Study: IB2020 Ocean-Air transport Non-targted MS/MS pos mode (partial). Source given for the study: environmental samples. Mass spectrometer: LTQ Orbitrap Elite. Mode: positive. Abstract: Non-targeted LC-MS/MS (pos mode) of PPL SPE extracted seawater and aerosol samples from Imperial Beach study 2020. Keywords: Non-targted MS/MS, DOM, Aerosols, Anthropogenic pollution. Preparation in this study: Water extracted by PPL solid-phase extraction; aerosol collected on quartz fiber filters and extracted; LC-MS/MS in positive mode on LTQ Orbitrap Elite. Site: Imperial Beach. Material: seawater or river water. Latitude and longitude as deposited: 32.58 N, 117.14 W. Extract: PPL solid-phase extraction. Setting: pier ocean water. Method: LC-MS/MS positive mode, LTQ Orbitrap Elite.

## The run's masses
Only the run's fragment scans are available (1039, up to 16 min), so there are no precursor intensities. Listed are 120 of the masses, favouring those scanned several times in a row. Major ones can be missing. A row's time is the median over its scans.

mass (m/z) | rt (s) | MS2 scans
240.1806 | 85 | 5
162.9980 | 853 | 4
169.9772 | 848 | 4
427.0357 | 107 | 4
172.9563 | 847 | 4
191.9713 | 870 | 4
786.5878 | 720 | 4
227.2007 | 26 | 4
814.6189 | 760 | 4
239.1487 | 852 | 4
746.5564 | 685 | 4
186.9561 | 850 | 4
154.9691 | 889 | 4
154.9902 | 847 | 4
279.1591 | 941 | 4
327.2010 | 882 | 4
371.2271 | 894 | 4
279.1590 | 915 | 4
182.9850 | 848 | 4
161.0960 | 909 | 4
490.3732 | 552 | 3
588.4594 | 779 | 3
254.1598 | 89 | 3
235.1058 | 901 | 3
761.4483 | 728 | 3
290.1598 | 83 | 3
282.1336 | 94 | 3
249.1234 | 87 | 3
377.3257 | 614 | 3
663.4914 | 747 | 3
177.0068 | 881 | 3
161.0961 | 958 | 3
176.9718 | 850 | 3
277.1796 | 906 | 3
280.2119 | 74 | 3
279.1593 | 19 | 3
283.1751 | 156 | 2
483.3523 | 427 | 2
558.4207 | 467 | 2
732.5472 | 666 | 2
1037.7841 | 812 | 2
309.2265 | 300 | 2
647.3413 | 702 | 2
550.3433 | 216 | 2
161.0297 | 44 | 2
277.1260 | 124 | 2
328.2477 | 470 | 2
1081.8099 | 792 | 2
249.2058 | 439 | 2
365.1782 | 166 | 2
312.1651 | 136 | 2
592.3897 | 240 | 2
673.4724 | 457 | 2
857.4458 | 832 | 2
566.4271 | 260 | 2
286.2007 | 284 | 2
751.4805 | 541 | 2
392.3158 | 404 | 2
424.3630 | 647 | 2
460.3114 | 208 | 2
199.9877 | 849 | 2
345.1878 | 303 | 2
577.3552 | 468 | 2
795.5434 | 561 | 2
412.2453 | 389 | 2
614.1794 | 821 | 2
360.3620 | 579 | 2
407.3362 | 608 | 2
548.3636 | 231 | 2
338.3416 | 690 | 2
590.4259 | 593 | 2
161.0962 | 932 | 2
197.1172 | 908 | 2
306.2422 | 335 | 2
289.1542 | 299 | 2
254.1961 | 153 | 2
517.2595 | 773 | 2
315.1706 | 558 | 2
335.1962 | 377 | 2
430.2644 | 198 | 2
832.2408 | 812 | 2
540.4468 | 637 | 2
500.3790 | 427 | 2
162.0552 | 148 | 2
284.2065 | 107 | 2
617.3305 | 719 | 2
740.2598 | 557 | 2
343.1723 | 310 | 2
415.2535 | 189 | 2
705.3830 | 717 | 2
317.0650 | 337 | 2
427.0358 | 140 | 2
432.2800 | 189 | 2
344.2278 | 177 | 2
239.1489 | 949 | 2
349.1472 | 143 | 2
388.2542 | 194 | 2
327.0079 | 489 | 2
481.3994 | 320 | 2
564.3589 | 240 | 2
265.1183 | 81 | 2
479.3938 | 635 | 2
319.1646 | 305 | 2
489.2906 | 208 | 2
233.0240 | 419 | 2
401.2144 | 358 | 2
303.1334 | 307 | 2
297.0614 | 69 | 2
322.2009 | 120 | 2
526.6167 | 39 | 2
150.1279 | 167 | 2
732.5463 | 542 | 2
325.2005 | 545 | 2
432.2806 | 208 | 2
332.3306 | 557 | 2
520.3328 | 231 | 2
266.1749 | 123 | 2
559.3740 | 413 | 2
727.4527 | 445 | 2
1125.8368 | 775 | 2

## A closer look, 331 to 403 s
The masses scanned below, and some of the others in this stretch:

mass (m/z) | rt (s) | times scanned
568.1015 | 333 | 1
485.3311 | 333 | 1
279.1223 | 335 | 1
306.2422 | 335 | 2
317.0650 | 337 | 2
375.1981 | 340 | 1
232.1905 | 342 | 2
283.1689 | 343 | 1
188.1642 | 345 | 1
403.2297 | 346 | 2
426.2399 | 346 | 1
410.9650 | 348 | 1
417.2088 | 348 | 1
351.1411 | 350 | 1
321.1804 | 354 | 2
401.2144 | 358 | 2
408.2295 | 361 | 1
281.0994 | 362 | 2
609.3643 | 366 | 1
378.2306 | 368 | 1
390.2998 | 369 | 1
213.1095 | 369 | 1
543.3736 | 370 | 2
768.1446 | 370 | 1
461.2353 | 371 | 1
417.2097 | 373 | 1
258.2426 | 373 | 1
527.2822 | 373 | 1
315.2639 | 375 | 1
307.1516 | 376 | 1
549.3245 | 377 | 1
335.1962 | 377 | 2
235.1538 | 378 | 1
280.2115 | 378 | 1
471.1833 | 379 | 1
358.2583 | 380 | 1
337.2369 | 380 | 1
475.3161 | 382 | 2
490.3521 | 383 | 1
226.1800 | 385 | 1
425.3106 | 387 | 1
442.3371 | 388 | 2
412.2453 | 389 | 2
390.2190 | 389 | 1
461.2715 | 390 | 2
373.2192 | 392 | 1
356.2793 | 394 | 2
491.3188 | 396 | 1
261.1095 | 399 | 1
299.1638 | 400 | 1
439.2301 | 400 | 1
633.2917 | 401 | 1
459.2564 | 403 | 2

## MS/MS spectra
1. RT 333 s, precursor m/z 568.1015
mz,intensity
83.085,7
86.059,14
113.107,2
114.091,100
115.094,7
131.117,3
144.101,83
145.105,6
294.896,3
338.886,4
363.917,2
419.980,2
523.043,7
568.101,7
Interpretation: Small ions: 144.101 C7H14NO2+, 114.091 C6H12NO+, 86.059 C4H8NO+, 83.085 C6H11+. Ranked ion formulas (unconfirmed): C15H27N3O18P+, score 0.10.

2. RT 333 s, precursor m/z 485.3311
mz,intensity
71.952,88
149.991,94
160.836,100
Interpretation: The ion is C23H49O10+. A better scan would help confirm this.

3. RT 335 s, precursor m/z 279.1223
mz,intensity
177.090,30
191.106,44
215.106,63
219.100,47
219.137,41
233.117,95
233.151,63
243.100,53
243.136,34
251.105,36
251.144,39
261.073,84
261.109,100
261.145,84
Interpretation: The ion is C15H19O5+. A better scan would help confirm this.

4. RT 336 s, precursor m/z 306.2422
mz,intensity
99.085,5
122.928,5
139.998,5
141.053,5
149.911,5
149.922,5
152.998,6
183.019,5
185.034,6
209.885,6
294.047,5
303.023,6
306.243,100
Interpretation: The ion is C19H32NO2+. A better scan would help confirm this.

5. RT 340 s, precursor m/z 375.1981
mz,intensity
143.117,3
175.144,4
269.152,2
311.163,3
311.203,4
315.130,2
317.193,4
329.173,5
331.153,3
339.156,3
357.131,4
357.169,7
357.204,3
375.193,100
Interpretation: Small ions: 143.117 C7H15N2O+.

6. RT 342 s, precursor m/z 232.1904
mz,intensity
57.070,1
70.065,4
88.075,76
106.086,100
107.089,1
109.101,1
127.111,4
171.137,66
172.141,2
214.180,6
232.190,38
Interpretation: [M+H]+ of C12H25NO3, probably N,N-bis(2-hydroxyethyl)octanamide, CCCCCCCC(=O)N(CCO)CCO. Class: Fatty Acyls.
Fragment ions: 88.075 = C4H10NO+ | 106.086 = C4H12NO2+ (*N(CCO)CCO) | 127.111 = C8H15O+ (*C(=O)CCCCCCC) | 171.137 = C10H19O2+ | 214.180 = C12H24NO2+ | 232.190 = precursor
Candidates for C12H25NO3 [M+H]+, with the chance of each: N,N-bis(2-hydroxyethyl)octanamide, CCCCCCCC(=O)N(CCO)CCO, p=0.78 | other, p=0.22

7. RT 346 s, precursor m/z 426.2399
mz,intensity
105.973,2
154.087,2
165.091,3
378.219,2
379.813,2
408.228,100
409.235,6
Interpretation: Tentative composition C23H37ClNO4+.
Fragment ions: 408.228 = C23H35ClNO3+
Candidates for C23H36ClNO4 [M+H]+, with the chance of each: CC(=CCC1CCCC2(CCCC2C(C)C=CC(O)C=C(Cl)CCO)N1)C(=O)O, p=0.22 | other, p=0.78

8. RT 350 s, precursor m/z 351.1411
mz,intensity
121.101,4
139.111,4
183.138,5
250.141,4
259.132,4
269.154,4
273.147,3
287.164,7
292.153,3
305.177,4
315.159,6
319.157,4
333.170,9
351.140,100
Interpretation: Tentative composition C16H24NaO7+.

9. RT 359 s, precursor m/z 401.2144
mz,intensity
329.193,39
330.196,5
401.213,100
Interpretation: C18H34NaO8+; most likely C18H34O8 as [M+Na]+. No structure assigned.
Fragment ions: 329.193 = C15H30NaO6+ | 401.213 = precursor

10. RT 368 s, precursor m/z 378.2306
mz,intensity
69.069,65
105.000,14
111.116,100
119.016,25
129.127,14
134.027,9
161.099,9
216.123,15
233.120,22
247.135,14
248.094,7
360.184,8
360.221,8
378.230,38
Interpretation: C18H36NO5S+; most likely C18H35NO5S as [M+H]+. No structure assigned. Class: Carboxylic acids and derivatives.
Fragment ions: 69.069 = C5H9+ | 105.000 = C3H5O2S+ | 111.116 = C8H15+ | 119.016 = C4H7O2S+ | 129.127 = C8H17O+ | 134.027 = C4H8NO2S+ | 161.099 = C8H17OS+ | 216.123 = C10H18NO4+ | 233.120 = C11H21O3S+ | 247.135 = C12H23O3S+ | 248.094 = C10H18NO4S+ | 378.230 = precursor

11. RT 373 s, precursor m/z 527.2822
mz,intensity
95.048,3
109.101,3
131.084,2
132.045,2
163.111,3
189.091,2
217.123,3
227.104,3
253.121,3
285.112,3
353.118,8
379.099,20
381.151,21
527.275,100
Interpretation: Small ions: 131.084 C10H11+, 109.101 C8H13+, 95.048 C6H7O+.

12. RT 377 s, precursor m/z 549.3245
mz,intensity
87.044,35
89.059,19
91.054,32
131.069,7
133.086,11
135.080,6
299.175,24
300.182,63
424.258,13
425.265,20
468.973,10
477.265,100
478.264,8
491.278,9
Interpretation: Small ions: 135.080 C9H11O+, 133.086 C6H13O3+, 131.069 C6H11O3+, 91.054 C7H7+, 89.059 C4H9O2+, 87.044 C4H7O2+.

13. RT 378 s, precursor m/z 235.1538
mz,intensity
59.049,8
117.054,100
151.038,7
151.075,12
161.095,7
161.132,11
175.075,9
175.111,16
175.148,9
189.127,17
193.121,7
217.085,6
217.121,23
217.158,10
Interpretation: C11H23O5+; most likely C11H22O5 as [M+H]+. No structure assigned.
Fragment ions: 59.049 = C3H7O+ | 117.054 = C5H9O3+ | 151.075 = C9H11O2+

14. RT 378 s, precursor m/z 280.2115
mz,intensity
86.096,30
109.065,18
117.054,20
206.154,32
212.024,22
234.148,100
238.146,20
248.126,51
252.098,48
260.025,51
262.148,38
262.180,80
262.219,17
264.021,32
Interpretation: Small ions: 86.096 C5H12N+.

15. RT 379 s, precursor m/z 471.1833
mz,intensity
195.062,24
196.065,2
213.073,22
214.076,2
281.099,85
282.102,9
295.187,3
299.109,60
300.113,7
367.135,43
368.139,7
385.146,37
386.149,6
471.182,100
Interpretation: [M+Na]+ of C20H32O11, probably CC(O)CC(=O)OC(C)CC(=O)OC(C)CC(=O)OC(C)CC(=O)OC(C)CC(=O)O.
Fragment ions: 195.062 = C8H12NaO4+ | 213.073 = C8H14NaO5+ | 281.099 = C12H18NaO6+ | 295.187 = C15H28NaO4+ | 299.109 = C12H20NaO7+ | 367.135 = C16H24NaO8+ | 385.146 = C16H26NaO9+ | 471.182 = precursor
Candidates for C20H32O11 [M+Na]+, with the chance of each: CC(O)CC(=O)OC(C)CC(=O)OC(C)CC(=O)OC(C)CC(=O)OC(C)CC(=O)O, p=0.78 | other, p=0.22

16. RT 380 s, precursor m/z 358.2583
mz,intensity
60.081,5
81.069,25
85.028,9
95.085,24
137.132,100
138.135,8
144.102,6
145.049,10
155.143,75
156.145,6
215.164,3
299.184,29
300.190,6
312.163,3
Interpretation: Tentative composition C19H36NO5+.
Fragment ions: 60.081 = C3H10N+ | 81.069 = C6H9+ | 85.028 = C4H5O2+ | 95.085 = C7H11+ | 137.132 = C10H17+ | 144.102 = C7H14NO2+ | 145.049 = C6H9O4+ | 155.143 = C10H19O+ | 299.184 = C16H27O5+

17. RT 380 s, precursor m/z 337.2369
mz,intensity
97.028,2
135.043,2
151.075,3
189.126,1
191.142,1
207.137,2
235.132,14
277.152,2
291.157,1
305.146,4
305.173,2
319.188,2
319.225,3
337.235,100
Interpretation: The ion is C20H33O4+. A better scan would help confirm this.
Fragment ions: 97.028 = C5H5O2+ | 135.043 = C8H7O2+ | 151.075 = C9H11O2+ | 189.126 = C13H17O+ | 191.142 = C13H19O+ | 207.137 = C13H19O2+ | 235.132 = C14H19O3+ | 319.225 = C20H31O3+ | 337.235 = precursor

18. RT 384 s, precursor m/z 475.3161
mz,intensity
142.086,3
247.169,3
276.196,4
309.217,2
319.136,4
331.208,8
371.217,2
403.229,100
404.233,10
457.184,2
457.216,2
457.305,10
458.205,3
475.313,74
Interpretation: The ion is C27H43N2O5+. A better scan would help confirm this.

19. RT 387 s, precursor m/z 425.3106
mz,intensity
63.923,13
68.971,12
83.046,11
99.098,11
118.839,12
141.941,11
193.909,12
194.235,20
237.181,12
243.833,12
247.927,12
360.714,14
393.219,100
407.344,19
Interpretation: Tentative composition C21H45O8+. A better scan would help confirm this.

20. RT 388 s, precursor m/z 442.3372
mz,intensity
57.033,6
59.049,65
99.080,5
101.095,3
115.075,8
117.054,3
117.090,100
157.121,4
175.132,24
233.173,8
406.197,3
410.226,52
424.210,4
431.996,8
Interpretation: [M+NH4]+ of C21H44O8, probably PPG (7), CC(O)COC(C)COC(C)COC(C)COC(C)COC(C)COC(C)CO.
Fragment ions: 57.033 = C3H5O+ | 59.049 = C3H7O+ | 99.080 = C6H11O+ | 115.075 = C6H11O2+ | 117.090 = C6H13O2+ | 175.132 = C9H19O3+ | 233.173 = C12H25O4+
Candidates for C21H44O8 [M+NH4]+, with the chance of each: PPG (7), CC(O)COC(C)COC(C)COC(C)COC(C)COC(C)COC(C)CO, p=0.82 | CC(O)COCC(C)OCC(C)OCC(C)OCC(C)OCC(C)OCC(C)O, p=0.03 | other, p=0.15

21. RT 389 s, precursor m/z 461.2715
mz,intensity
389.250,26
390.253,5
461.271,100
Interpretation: [M+Na]+ of C21H42O9; a weak lead is CCCCCCOCCOCCOCCOCCOCCOCCOCCC(=O)O or something close to it. Class: Carboxylic acids and derivatives.
Fragment ions: 389.250 = C18H38NaO7+ | 461.271 = precursor
Candidates for C21H42O9 [M+Na]+, with the chance of each: CCCCCCOCCOCCOCCOCCOCCOCCOCCC(=O)O, p=0.38 | CC(O)COC(C)COC(C)COC(C)COC(C)COC(C)COCCC(=O)O, p=0.17 | CC(O)COC(C)COC(C)COC(C)COC(C)COC(C)COC(C)C(=O)O (in silico), p=0.03 | other, p=0.42

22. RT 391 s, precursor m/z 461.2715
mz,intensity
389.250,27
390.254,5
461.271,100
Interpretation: [M+Na]+ of C21H42O9; a weak lead is CCCCCCOCCOCCOCCOCCOCCOCCOCCC(=O)O or something close to it.
Fragment ions: 389.250 = C18H38NaO7+ | 461.271 = precursor
Candidates for C21H42O9 [M+Na]+, with the chance of each: CCCCCCOCCOCCOCCOCCOCCOCCOCCC(=O)O, p=0.38 | CC(O)COC(C)COC(C)COC(C)COC(C)COC(C)COCCC(=O)O, p=0.17 | CC(O)COC(C)COC(C)COC(C)COC(C)COC(C)COC(C)C(=O)O (in silico), p=0.03 | other, p=0.42

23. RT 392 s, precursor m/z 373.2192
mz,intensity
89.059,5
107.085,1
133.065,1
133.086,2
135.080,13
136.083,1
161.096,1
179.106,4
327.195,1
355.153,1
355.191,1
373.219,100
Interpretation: C17H34NaO7+; most likely C17H34O7 as [M+Na]+. No structure assigned. This ion alone may not settle the call.
Fragment ions: 89.059 = C4H9O2+ | 107.085 = C8H11+ | 133.065 = C9H9O+ | 133.086 = C6H13O3+ | 135.080 = C9H11O+ | 161.096 = C11H13O+ | 179.106 = C11H15O2+ | 373.219 = precursor

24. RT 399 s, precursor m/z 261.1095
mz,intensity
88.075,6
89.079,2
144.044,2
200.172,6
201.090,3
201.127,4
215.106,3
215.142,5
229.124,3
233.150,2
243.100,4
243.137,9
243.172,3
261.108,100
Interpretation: Tentative composition C13H18NaO4+. A better scan would help confirm this.

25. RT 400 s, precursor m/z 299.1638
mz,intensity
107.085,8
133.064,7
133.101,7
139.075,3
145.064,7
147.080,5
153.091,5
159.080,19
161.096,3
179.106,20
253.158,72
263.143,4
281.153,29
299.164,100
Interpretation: The ion is C19H23O3+.
Fragment ions: 107.085 = C8H11+ | 133.064 = C9H9O+ | 133.101 = C10H13+ | 145.064 = C10H9O+ | 147.080 = C10H11O+ | 153.091 = C9H13O2+ | 159.080 = C11H11O+ | 161.096 = C11H13O+ | 179.106 = C11H15O2+ | 253.158 = C18H21O+ | 263.143 = C19H19O+ | 281.153 = C19H21O2+ | 299.164 = precursor

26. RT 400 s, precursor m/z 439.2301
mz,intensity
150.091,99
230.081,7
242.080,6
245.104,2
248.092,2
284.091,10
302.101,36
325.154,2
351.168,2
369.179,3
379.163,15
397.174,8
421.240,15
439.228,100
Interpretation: Tentative composition C21H36NaO8+. This ion alone may not settle the call. Much of the strong signal is not assigned to this ion.

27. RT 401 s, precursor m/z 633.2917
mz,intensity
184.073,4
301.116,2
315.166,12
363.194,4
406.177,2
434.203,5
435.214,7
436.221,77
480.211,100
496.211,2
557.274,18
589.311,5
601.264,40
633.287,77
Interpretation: C34H41N4O8+; most likely C34H40N4O8 as [M+H]+. No structure assigned. Class: Tetrapyrroles and derivatives.
Fragment ions: 435.214 = C27H31O5+ | 436.221 = C25H30N3O4+ | 480.211 = C26H30N3O6+ | 557.274 = C32H37N4O5+ | 601.264 = C33H37N4O7+ | 633.287 = precursor

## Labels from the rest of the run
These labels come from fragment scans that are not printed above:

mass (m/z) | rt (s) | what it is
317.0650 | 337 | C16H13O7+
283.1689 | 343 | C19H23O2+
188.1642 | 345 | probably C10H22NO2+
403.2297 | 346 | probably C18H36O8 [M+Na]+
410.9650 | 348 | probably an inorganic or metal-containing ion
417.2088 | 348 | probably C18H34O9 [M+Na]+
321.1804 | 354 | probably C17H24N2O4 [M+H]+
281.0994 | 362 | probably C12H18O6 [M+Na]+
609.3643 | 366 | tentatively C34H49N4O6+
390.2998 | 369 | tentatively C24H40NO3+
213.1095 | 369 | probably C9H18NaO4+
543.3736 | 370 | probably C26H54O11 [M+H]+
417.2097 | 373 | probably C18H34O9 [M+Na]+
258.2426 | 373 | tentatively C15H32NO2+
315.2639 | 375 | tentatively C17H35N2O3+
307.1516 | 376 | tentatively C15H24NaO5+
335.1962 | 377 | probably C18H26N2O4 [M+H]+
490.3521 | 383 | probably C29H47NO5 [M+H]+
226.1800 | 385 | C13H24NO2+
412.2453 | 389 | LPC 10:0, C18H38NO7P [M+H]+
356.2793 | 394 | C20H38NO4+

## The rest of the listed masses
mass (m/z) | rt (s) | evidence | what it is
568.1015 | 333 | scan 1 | not assigned
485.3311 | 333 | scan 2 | probably C23H49O10+
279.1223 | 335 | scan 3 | probably C15H19O5+
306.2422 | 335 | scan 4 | probably C19H32NO2+
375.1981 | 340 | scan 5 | not assigned
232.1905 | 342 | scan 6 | likely N,N-bis(2-hydroxyethyl)octanamide, C12H25NO3 [M+H]+, usually a lab contaminant
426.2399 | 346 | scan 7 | tentatively C23H37ClNO4+
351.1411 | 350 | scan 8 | tentatively C16H24NaO7+
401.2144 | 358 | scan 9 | probably C18H34O8 [M+Na]+
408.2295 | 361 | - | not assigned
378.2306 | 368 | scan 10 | probably C18H35NO5S [M+H]+
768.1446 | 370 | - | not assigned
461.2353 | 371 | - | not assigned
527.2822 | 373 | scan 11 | not assigned
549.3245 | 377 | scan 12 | not assigned
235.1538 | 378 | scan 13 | probably C11H22O5 [M+H]+
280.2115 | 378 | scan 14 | not assigned
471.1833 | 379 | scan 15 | likely CC(O)CC(=O)OC(C)CC(=O)OC(C)CC(=O)OC(C)CC(=O)OC(C)CC(=O)O, C20H32O11 [M+Na]+
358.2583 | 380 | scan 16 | tentatively C19H36NO5+
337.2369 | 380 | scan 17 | probably C20H33O4+
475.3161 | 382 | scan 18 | probably C27H43N2O5+
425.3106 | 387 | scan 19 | tentatively C21H45O8+
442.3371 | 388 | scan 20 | likely PPG (7), C21H44O8 [M+NH4]+, usually a lab contaminant
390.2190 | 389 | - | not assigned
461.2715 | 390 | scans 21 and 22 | tentatively CCCCCCOCCOCCOCCOCCOCCOCCOCCC(=O)O or an isomer, C21H42O9 [M+Na]+, usually a lab contaminant
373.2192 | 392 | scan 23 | probably C17H34O7 [M+Na]+
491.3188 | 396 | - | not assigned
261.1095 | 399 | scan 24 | tentatively C13H18NaO4+
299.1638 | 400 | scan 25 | C19H23O3+
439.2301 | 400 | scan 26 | tentatively C21H36NaO8+ (the spectrum may be mixed)
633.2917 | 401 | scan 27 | probably C34H40N4O8 [M+H]+
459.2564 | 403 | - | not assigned